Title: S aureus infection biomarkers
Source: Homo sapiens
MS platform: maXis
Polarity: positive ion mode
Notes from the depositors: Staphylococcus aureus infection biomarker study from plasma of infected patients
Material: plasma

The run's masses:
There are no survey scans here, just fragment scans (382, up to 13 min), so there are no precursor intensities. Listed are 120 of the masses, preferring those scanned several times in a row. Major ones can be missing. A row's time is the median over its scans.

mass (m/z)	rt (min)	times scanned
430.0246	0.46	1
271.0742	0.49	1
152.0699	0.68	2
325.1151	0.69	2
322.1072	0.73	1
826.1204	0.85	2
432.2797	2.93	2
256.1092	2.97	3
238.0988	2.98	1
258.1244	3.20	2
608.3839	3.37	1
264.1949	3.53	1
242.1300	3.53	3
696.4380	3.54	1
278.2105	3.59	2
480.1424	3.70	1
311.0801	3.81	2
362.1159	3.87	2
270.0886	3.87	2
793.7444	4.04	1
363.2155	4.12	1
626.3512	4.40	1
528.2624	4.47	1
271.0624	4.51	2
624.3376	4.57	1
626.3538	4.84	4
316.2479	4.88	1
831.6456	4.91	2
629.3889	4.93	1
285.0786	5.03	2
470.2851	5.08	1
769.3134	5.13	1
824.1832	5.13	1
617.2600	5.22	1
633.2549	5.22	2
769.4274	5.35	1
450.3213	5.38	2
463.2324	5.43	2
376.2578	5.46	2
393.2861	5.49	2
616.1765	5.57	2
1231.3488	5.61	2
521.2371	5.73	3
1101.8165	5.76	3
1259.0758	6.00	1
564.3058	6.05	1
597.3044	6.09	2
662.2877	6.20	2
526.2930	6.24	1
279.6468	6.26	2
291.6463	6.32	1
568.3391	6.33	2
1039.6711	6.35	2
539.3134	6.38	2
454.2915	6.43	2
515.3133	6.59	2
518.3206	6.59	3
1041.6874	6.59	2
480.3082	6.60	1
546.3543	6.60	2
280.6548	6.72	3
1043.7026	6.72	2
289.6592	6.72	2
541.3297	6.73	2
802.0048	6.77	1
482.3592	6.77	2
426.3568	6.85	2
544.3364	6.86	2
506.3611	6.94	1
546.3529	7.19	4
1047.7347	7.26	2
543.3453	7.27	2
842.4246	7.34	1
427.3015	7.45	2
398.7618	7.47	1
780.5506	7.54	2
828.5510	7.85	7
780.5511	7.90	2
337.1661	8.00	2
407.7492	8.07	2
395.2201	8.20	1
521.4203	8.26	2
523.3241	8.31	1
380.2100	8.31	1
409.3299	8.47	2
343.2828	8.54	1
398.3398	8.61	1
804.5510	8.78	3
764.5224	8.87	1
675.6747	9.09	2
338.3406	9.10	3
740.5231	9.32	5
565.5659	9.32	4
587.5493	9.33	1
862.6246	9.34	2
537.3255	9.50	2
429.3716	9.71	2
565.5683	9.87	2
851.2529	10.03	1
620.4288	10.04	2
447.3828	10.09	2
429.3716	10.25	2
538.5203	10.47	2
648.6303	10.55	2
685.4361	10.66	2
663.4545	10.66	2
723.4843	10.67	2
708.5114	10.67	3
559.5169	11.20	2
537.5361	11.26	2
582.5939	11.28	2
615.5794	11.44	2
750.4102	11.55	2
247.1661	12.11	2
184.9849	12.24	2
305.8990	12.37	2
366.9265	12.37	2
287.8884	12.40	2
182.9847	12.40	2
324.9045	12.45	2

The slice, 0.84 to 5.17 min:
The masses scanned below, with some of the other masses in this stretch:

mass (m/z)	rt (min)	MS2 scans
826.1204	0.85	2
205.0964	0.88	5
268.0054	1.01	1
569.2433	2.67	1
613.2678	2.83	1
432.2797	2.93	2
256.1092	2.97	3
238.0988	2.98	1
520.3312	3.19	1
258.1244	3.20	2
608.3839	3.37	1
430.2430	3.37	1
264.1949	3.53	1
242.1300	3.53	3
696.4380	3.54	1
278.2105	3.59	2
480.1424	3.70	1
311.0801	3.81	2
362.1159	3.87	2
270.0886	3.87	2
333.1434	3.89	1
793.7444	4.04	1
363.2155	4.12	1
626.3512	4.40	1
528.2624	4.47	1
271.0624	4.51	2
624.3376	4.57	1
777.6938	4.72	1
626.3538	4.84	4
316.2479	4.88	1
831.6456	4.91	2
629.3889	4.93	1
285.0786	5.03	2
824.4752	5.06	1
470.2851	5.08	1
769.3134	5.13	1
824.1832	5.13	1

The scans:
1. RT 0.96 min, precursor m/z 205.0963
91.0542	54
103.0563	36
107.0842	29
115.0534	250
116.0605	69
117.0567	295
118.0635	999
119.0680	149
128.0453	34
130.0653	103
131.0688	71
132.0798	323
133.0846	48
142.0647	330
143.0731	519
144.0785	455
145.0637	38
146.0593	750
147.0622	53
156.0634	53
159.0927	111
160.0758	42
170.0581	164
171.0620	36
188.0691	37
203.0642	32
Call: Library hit: Tryptophan; C11H12N2O2; [M+H]+; [nH]1cc(CC(N)C(=O)O)c2ccccc12. Compound class: Organoheterocyclic compounds > Indoles and derivatives.
Peak assignments: m/z 91.0542 C7H7+ (loss of C4H6N2O2); m/z 115.0534 C9H7+ (loss of C2H6N2O2); m/z 117.0567 C8H7N+•; m/z 118.0635 C8H8N+ (*c1c[nH]c2ccccc12); m/z 130.0653 C9H8N+ indolylmethyl (quinolinium); m/z 132.0798 C9H10N+ (*Cc1c[nH]c2ccccc12); m/z 142.0647 C10H8N+ (loss of CH5NO2); m/z 143.0731 C10H9N+•; m/z 146.0593 C9H8NO+ (loss of C2H5NO); m/z 170.0581 C11H8NO+ (loss of H2O + NH3); m/z 188.0691 C11H10NO2+ (loss of NH3)

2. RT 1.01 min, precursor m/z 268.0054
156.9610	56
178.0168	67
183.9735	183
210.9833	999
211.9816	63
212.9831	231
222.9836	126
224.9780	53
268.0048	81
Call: Ion formula probably C9H7ClN5OS+. (p = 0.50).
Structure candidates for C9H6ClN5OS [M+H]+, most likely first: O=C1CN=C(Nc2c(Cl)ccc3nsnc23)N1: 25%; something else: 75%
Peak assignments: m/z 156.9610 C5H2ClN2S+ (loss of C4H5N3O); m/z 210.9833 C7H4ClN4S+ (loss of C2H3NO); m/z 222.9836 C8H4ClN4S+ (loss of CH3NO); m/z 268.0048 C9H7ClN5OS+ precursor

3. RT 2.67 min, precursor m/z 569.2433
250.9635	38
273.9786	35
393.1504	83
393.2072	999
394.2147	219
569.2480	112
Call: Likely formula C22H42O15 ([M+Na]+, ion C22H42NaO15+). A better scan would help confirm this. (p = 0.75).
Structure candidates for C22H42O15 [M+Na]+, most likely first: O=C(O)C1OC(OCCOCCOCCOCCOCCOCCOCCOCCO)C(O)C(O)C1O (in silico): 11%; something else: 89%
Peak assignments: m/z 393.2072 C16H34NaO9+ (loss of C6H8O6)

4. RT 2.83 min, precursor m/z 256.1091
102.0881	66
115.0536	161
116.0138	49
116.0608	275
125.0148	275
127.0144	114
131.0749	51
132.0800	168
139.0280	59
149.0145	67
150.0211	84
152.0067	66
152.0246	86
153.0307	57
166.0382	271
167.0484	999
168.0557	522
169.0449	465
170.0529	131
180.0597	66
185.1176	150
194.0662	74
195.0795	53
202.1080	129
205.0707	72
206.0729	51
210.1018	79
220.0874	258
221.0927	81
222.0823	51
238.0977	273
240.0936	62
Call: The ion is C13H19ClNO2+. This ion alone may not settle the call. (p = 0.94).
Peak assignments: m/z 115.0536 C9H7+; m/z 116.0608 C9H8+•; m/z 125.0148 C7H6Cl+ (loss of C6H13NO2); m/z 132.0800 C9H10N+ (loss of C4H9ClO2); m/z 152.0246 C8H7ClN+ (loss of C5H12O2); m/z 167.0484 C9H10ClN+•; m/z 168.0557 C9H11ClN+ (loss of C4H8O2); m/z 206.0729 C12H13ClN+; m/z 220.0874 C13H15ClN+ (loss of 2 H2O); m/z 238.0977 C13H17ClNO+ (loss of H2O)

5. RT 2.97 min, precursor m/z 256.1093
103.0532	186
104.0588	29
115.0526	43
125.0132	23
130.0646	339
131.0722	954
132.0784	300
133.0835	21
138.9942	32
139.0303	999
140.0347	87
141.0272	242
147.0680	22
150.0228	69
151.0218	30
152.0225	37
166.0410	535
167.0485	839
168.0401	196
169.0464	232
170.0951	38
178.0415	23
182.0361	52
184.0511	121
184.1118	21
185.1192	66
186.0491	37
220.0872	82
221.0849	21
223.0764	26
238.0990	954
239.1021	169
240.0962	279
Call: Formula C13H18ClNO2, ion [M+H]+. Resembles Radafaxine (c1(C2(O)OCC(C)(C)NC2C)cccc(Cl)c1) but not peak for peak; possibly an isomer. Compound class: Oxazinanes.
Peak assignments: m/z 103.0532 C8H7+ (loss of C5H12ClNO2); m/z 130.0646 C9H8N+; m/z 131.0722 C9H9N+•; m/z 138.9942 C7H4ClO+ (loss of C6H15NO); m/z 139.0303 C8H8Cl+ (loss of C5H11NO2); m/z 166.0410 C9H9ClN+ (loss of C4H10O2); m/z 167.0485 C9H10ClN+•; m/z 182.0361 C9H9ClNO+ (loss of C4H10O); m/z 184.0511 C9H11ClNO+ (loss of C4H8O); m/z 220.0872 C13H15ClN+ (loss of 2 H2O); m/z 238.0990 C13H17ClNO+ (loss of H2O)

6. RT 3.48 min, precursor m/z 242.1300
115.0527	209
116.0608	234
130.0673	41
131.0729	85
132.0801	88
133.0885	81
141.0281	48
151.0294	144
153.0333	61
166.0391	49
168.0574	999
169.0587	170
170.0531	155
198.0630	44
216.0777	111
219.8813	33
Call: Best structure, with high confidence: threo-Dihydrobupropion, CC(NC(C)(C)C)C(O)c1cccc(Cl)c1 (C13H20ClNO, [M+H]+). (p = 0.95). Class: Benzene and substituted derivatives.
Structure candidates for C13H20ClNO [M+H]+, most likely first: threo-Dihydrobupropion, CC(NC(C)(C)C)C(O)c1cccc(Cl)c1: 95%; something else: 5%
Peak assignments: m/z 115.0527 C9H7+; m/z 116.0608 C9H8+•; m/z 132.0801 C9H10N+; m/z 168.0574 C9H11ClN+ (loss of C4H10O)

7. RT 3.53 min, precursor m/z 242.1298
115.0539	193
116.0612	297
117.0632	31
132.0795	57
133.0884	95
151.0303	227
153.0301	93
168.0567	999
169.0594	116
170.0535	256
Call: Best structure, with high confidence: threo-Dihydrobupropion, CC(NC(C)(C)C)C(O)c1cccc(Cl)c1 (C13H20ClNO, [M+H]+). (p = 0.96). Class: Benzene and substituted derivatives.
Structure candidates for C13H20ClNO [M+H]+, most likely first: threo-Dihydrobupropion, CC(NC(C)(C)C)C(O)c1cccc(Cl)c1: 96%; something else: 4%
Peak assignments: m/z 115.0539 C9H7+; m/z 116.0612 C9H8+•; m/z 132.0795 C9H10N+; m/z 168.0567 C9H11ClN+ (loss of C4H10O)

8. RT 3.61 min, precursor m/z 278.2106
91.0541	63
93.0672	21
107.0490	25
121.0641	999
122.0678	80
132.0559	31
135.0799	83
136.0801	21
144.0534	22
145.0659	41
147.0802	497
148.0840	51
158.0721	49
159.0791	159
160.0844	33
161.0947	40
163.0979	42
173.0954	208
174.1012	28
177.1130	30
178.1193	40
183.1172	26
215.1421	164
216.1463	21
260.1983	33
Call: Putatively Venlafaxine (C17H27NO2, [M+H]+): COc1ccc(C(CN(C)C)C2(O)CCCCC2)cc1. Compound class: Benzenoids / Phenol ethers.
Peak assignments: m/z 121.0641 C8H9O+ (loss of C9H19NO); m/z 135.0799 C9H11O+ (loss of C8H17NO); m/z 147.0802 C10H11O+ (loss of C7H17NO); m/z 161.0947 C11H13O+ (loss of C6H15NO); m/z 183.1172 C14H15+; m/z 215.1421 C15H19O+; m/z 260.1983 C17H26NO+ (loss of H2O)

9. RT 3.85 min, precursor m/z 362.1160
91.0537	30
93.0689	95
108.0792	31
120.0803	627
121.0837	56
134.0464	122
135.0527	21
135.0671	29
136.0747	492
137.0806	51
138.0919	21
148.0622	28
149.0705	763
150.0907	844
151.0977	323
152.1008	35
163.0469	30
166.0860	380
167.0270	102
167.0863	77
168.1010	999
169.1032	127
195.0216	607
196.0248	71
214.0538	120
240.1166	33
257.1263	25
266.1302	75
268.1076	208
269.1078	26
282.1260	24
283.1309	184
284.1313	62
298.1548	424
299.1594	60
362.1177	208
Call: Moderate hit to Omeprazole sulfone, COc1ccc2[nH]c(S(=O)(=O)Cc3ncc(C)c(OC)c3C)nc2c1; C17H19N3O4S as [M+H]+. The formula is firmer than the structure. Class: Organoheterocyclic compounds / Benzimidazoles.
Peak assignments: m/z 91.0537 C7H7+; m/z 93.0689 C7H9+; m/z 108.0792 C7H10N+; m/z 120.0803 C8H10N+; m/z 134.0464 C7H6N2O+•; m/z 136.0747 C8H10NO+; m/z 149.0705 C8H9N2O+; m/z 150.0907 C9H12NO+; m/z 151.0977 C9H13NO+•; m/z 166.0860 C9H12NO2+ (loss of C8H8N2O2S); m/z 168.1010 C9H14NO2+ (loss of C8H6N2O2S); m/z 214.0538 C9H12NO3S+ (loss of C8H8N2O); m/z 283.1309 C16H17N3O2+•; m/z 298.1548 C17H20N3O2+ (loss of O2S); m/z 362.1177 C17H20N3O4S+ precursor

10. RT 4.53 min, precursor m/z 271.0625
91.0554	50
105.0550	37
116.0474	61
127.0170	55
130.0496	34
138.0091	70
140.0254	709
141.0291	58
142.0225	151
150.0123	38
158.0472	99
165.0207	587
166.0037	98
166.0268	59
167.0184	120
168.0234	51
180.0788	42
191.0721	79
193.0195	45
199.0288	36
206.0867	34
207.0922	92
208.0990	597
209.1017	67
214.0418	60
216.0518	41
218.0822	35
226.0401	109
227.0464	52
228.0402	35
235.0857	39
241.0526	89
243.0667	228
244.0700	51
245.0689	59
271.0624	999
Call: Likely formula C15H11ClN2O ([M+H]+, ion C15H12ClN2O+). (p = 1.00). Class: Benzodiazepines.
Peak assignments: m/z 138.0091 C7H5ClN+ (loss of C8H7NO); m/z 140.0254 C7H7ClN+ (loss of C8H5NO); m/z 158.0472 C9H6N2O+•; m/z 165.0207 C8H6ClN2+ (loss of C7H6O); m/z 166.0037 C8H5ClNO+ (loss of C7H7N); m/z 180.0788 C13H10N+ (loss of C2H2ClNO); m/z 191.0721 C14H9N+•; m/z 199.0288 C13H8Cl+ (loss of C2H4N2O); m/z 207.0922 C14H11N2+ (loss of CHClO); m/z 208.0990 C14H12N2+•; m/z 214.0418 C13H9ClN+ (loss of C2H3NO); m/z 226.0401 C14H9ClN+ (loss of CH3NO); m/z 235.0857 C15H11N2O+ (loss of HCl); m/z 241.0526 C14H10ClN2+ (loss of CH2O); m/z 243.0667 C14H12ClN2+ (loss of CO); m/z 271.0624 C15H12ClN2O+ precursor

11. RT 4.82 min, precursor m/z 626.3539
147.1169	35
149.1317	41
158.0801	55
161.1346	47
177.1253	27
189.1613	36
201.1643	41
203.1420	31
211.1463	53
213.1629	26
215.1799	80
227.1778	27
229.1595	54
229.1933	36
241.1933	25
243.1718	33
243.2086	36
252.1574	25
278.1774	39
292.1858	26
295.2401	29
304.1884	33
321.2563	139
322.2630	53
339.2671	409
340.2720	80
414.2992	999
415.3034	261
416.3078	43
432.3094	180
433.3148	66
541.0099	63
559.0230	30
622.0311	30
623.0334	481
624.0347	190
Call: Likely formula C32H51NO11 ([M+H]+, ion C32H52NO11+). (p = 0.95). Class: Steroids and steroid derivatives.
Structure candidates for C32H51NO11 [M+H]+, most likely first: Glycochenodeoxycholic acid 3-glucuronide, CC(CCC(=O)NCC(=O)O)C1CCC2C3C(O)CC4CC(OC5OC(C(=O)O)C(O)C(O)C5O)CCC4(C)C3CCC12C: 23%; CC(CCC(=O)NCC(=O)O)C1CCC2C3CCC4CC(OC5OC(C(=O)O)C(O)C(O)C5O)CCC4(C)C3CC(O)C12C (in silico): 8%; something else: 69%
Peak assignments: m/z 149.1317 C11H17+; m/z 158.0801 C7H12NO3+; m/z 201.1643 C15H21+; m/z 211.1463 C16H19+; m/z 215.1799 C16H23+; m/z 321.2563 C24H33+; m/z 339.2671 C24H35O+; m/z 414.2992 C26H40NO3+; m/z 432.3094 C26H42NO4+ (loss of C6H10O7)

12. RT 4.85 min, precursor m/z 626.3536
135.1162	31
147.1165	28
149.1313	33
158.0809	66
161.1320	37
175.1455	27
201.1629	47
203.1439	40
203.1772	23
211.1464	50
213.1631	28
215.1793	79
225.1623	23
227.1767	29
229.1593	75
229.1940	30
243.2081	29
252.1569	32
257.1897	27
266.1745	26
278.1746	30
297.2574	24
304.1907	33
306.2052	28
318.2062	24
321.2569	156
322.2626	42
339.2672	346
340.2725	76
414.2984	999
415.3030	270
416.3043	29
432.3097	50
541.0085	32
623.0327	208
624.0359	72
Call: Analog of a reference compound (CC(CCC(=O)O)C1CCC2C3CCC4CC(OC5OC(C(=O)O)C(O)C(O)C5O)CCC4(C)C3CC(O)C12C); mass difference +57.0215, +C2H3NO. 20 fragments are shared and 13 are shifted. Ion C32H52NO11+, neutral C32H51NO11. The scaffold is a hypothesis.
Peak assignments: m/z 135.1162 C10H15+; m/z 147.1165 C11H15+; m/z 149.1313 C11H17+; m/z 161.1320 C12H17+; m/z 201.1629 C15H21+; m/z 203.1772 C15H23+; m/z 211.1464 C16H19+; m/z 215.1793 C16H23+; m/z 229.1593 C16H21O+; m/z 229.1940 C17H25+; m/z 243.2081 C18H27+; m/z 252.1569 C14H22NO3+; m/z 266.1745 C15H24NO3+; m/z 278.1746 C16H24NO3+; m/z 304.1907 C18H26NO3+; m/z 306.2052 C18H28NO3+; m/z 318.2062 C19H28NO3+; m/z 321.2569 C24H33+; m/z 339.2672 C24H35O+; m/z 414.2984 C26H40NO3+

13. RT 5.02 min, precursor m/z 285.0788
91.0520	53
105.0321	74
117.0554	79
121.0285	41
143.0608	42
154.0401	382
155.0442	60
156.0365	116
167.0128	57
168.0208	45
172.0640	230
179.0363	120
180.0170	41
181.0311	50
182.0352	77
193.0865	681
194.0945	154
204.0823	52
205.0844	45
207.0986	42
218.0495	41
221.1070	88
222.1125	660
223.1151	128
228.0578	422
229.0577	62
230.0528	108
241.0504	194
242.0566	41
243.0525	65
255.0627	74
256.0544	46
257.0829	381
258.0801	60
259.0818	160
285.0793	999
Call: Likely formula C16H13ClN2O ([M+H]+, ion C16H14ClN2O+). (p = 0.99). Class: Benzodiazepines.
Peak assignments: m/z 105.0321 C7H5O+ (loss of C9H9ClN2); m/z 154.0401 C8H9ClN+ (loss of C8H5NO); m/z 168.0208 C8H7ClNO+ (loss of C8H7N); m/z 179.0363 C9H8ClN2+ (loss of C7H6O); m/z 182.0352 C9H9ClNO+ (loss of C7H5N); m/z 193.0865 C14H11N+•; m/z 194.0945 C14H12N+ (loss of C2H2ClNO); m/z 221.1070 C15H13N2+ (loss of CHClO); m/z 228.0578 C14H11ClN+ (loss of C2H3NO); m/z 241.0504 C14H10ClN2+ (loss of C2H4O); m/z 257.0829 C15H14ClN2+ (loss of CO); m/z 285.0793 C16H14ClN2O+ precursor

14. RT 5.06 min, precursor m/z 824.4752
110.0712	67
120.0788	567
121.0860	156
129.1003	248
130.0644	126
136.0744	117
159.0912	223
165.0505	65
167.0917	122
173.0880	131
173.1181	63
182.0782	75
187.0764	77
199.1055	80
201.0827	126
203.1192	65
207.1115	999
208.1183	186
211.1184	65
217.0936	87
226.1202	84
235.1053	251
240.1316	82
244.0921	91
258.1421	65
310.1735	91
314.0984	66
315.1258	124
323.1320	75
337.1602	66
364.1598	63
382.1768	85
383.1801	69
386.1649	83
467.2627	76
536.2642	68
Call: Fragments with one fitting formula: 130.0644 C9H8N+, 121.0860 C5H13O3+. Formula: undetermined. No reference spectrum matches.

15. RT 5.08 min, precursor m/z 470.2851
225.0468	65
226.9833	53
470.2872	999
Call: The ion is C26H41NNaO5+. This ion alone may not settle the call.

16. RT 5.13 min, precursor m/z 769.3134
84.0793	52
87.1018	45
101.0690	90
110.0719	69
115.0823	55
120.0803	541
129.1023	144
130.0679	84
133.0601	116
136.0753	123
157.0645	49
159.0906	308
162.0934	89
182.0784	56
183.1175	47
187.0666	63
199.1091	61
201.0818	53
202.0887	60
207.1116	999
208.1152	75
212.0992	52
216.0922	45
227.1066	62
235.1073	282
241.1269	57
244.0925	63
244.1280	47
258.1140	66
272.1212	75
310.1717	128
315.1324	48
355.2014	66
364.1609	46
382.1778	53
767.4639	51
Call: Ion formula probably C35H45N8O12+. (p = 0.53).
Structure candidates for C35H44N8O12 [M+H]+, most likely first: CC(O)C(NC(=O)C(CC(N)=O)NC(=O)C(CC(=O)O)NC(=O)C(Cc1ccccc1)NC(=O)C(N)CO)C(=O)NC(Cc1c[nH]c2ccccc12)C(=O)O (in silico): 9%; NCCC(NC(=O)C(CC(=O)O)NC(=O)C(Cc1ccccc1)NC(=O)C(N)CO)C(=O)NC(Cc1c[nH]c2ccccc12)C(=O)NC(CC(=O)O)C(=O)O (in silico): 3%; something else: 88%
Peak assignments: m/z 84.0793 C5H10N+; m/z 120.0803 C8H10N+; m/z 129.1023 C6H13N2O+; m/z 133.0601 C4H9N2O3+; m/z 136.0753 C8H10NO+; m/z 157.0645 C11H9O+; m/z 159.0906 C10H11N2+; m/z 207.1116 C11H15N2O2+; m/z 227.1066 C15H15O2+; m/z 235.1073 C12H15N2O3+; m/z 310.1717 C10H24N5O6+

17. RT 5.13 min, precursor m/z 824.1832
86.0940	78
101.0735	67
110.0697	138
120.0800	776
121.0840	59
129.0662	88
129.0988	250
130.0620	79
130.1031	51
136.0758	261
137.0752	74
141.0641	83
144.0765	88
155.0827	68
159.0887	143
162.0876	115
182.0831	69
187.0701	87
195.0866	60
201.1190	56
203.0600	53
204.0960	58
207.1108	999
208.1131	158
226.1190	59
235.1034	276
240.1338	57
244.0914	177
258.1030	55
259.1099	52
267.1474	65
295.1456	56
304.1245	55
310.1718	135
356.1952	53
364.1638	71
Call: Fragments with one fitting formula: 136.0758 C8H10NO+, 120.0800 C8H10N+. Possible markers: 136.0758 (tyrosine immonium), 120.0800 (phenylalanine immonium). Formula: undetermined. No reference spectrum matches.

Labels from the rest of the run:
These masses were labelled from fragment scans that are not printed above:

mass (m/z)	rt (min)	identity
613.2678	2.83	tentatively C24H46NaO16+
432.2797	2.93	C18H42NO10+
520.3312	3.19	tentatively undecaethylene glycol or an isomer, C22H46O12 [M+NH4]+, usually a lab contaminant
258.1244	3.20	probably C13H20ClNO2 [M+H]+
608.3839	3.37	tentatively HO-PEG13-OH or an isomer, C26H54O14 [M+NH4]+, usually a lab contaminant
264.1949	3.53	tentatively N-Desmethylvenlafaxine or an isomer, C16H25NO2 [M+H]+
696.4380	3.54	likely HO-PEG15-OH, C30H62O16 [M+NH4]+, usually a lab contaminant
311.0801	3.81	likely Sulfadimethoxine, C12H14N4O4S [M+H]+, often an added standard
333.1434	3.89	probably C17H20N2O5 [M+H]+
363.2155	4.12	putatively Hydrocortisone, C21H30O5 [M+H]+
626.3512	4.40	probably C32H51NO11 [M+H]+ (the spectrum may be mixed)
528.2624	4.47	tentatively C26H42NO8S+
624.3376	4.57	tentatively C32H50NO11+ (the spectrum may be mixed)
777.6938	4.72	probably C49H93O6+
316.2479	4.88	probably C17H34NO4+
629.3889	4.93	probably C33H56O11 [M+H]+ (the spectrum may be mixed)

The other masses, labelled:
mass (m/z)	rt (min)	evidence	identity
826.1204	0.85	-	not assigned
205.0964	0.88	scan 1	putatively Tryptophan, C11H12N2O2 [M+H]+
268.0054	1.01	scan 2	tentatively C9H7ClN5OS+
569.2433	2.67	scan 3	probably C22H42O15 [M+Na]+
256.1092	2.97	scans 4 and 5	tentatively Radafaxine or an isomer, C13H18ClNO2 [M+H]+
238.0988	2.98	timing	probably [M+H-H2O]+ of the molecule that gives 256.1092 (tentatively Radafaxine or an isomer)
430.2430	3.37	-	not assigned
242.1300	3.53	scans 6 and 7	threo-Dihydrobupropion, C13H20ClNO [M+H]+
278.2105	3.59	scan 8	putatively Venlafaxine, C17H27NO2 [M+H]+
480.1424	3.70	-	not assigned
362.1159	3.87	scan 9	tentatively Omeprazole sulfone or an isomer, C17H19N3O4S [M+H]+
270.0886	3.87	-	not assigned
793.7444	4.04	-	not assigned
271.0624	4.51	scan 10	probably C15H11ClN2O [M+H]+
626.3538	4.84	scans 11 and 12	probably C32H51NO11 [M+H]+
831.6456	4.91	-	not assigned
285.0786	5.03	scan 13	probably C16H13ClN2O [M+H]+
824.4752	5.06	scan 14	not assigned
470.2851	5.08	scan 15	probably C26H41NNaO5+
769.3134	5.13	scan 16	tentatively C35H45N8O12+
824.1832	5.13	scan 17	not assigned

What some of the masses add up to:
- At 2.97 min, 2 masses probably come from one molecule, tentatively Radafaxine or an isomer (C13H18ClNO2): 256.1092 [M+H]+ and 238.0988 [M+H-H2O]+.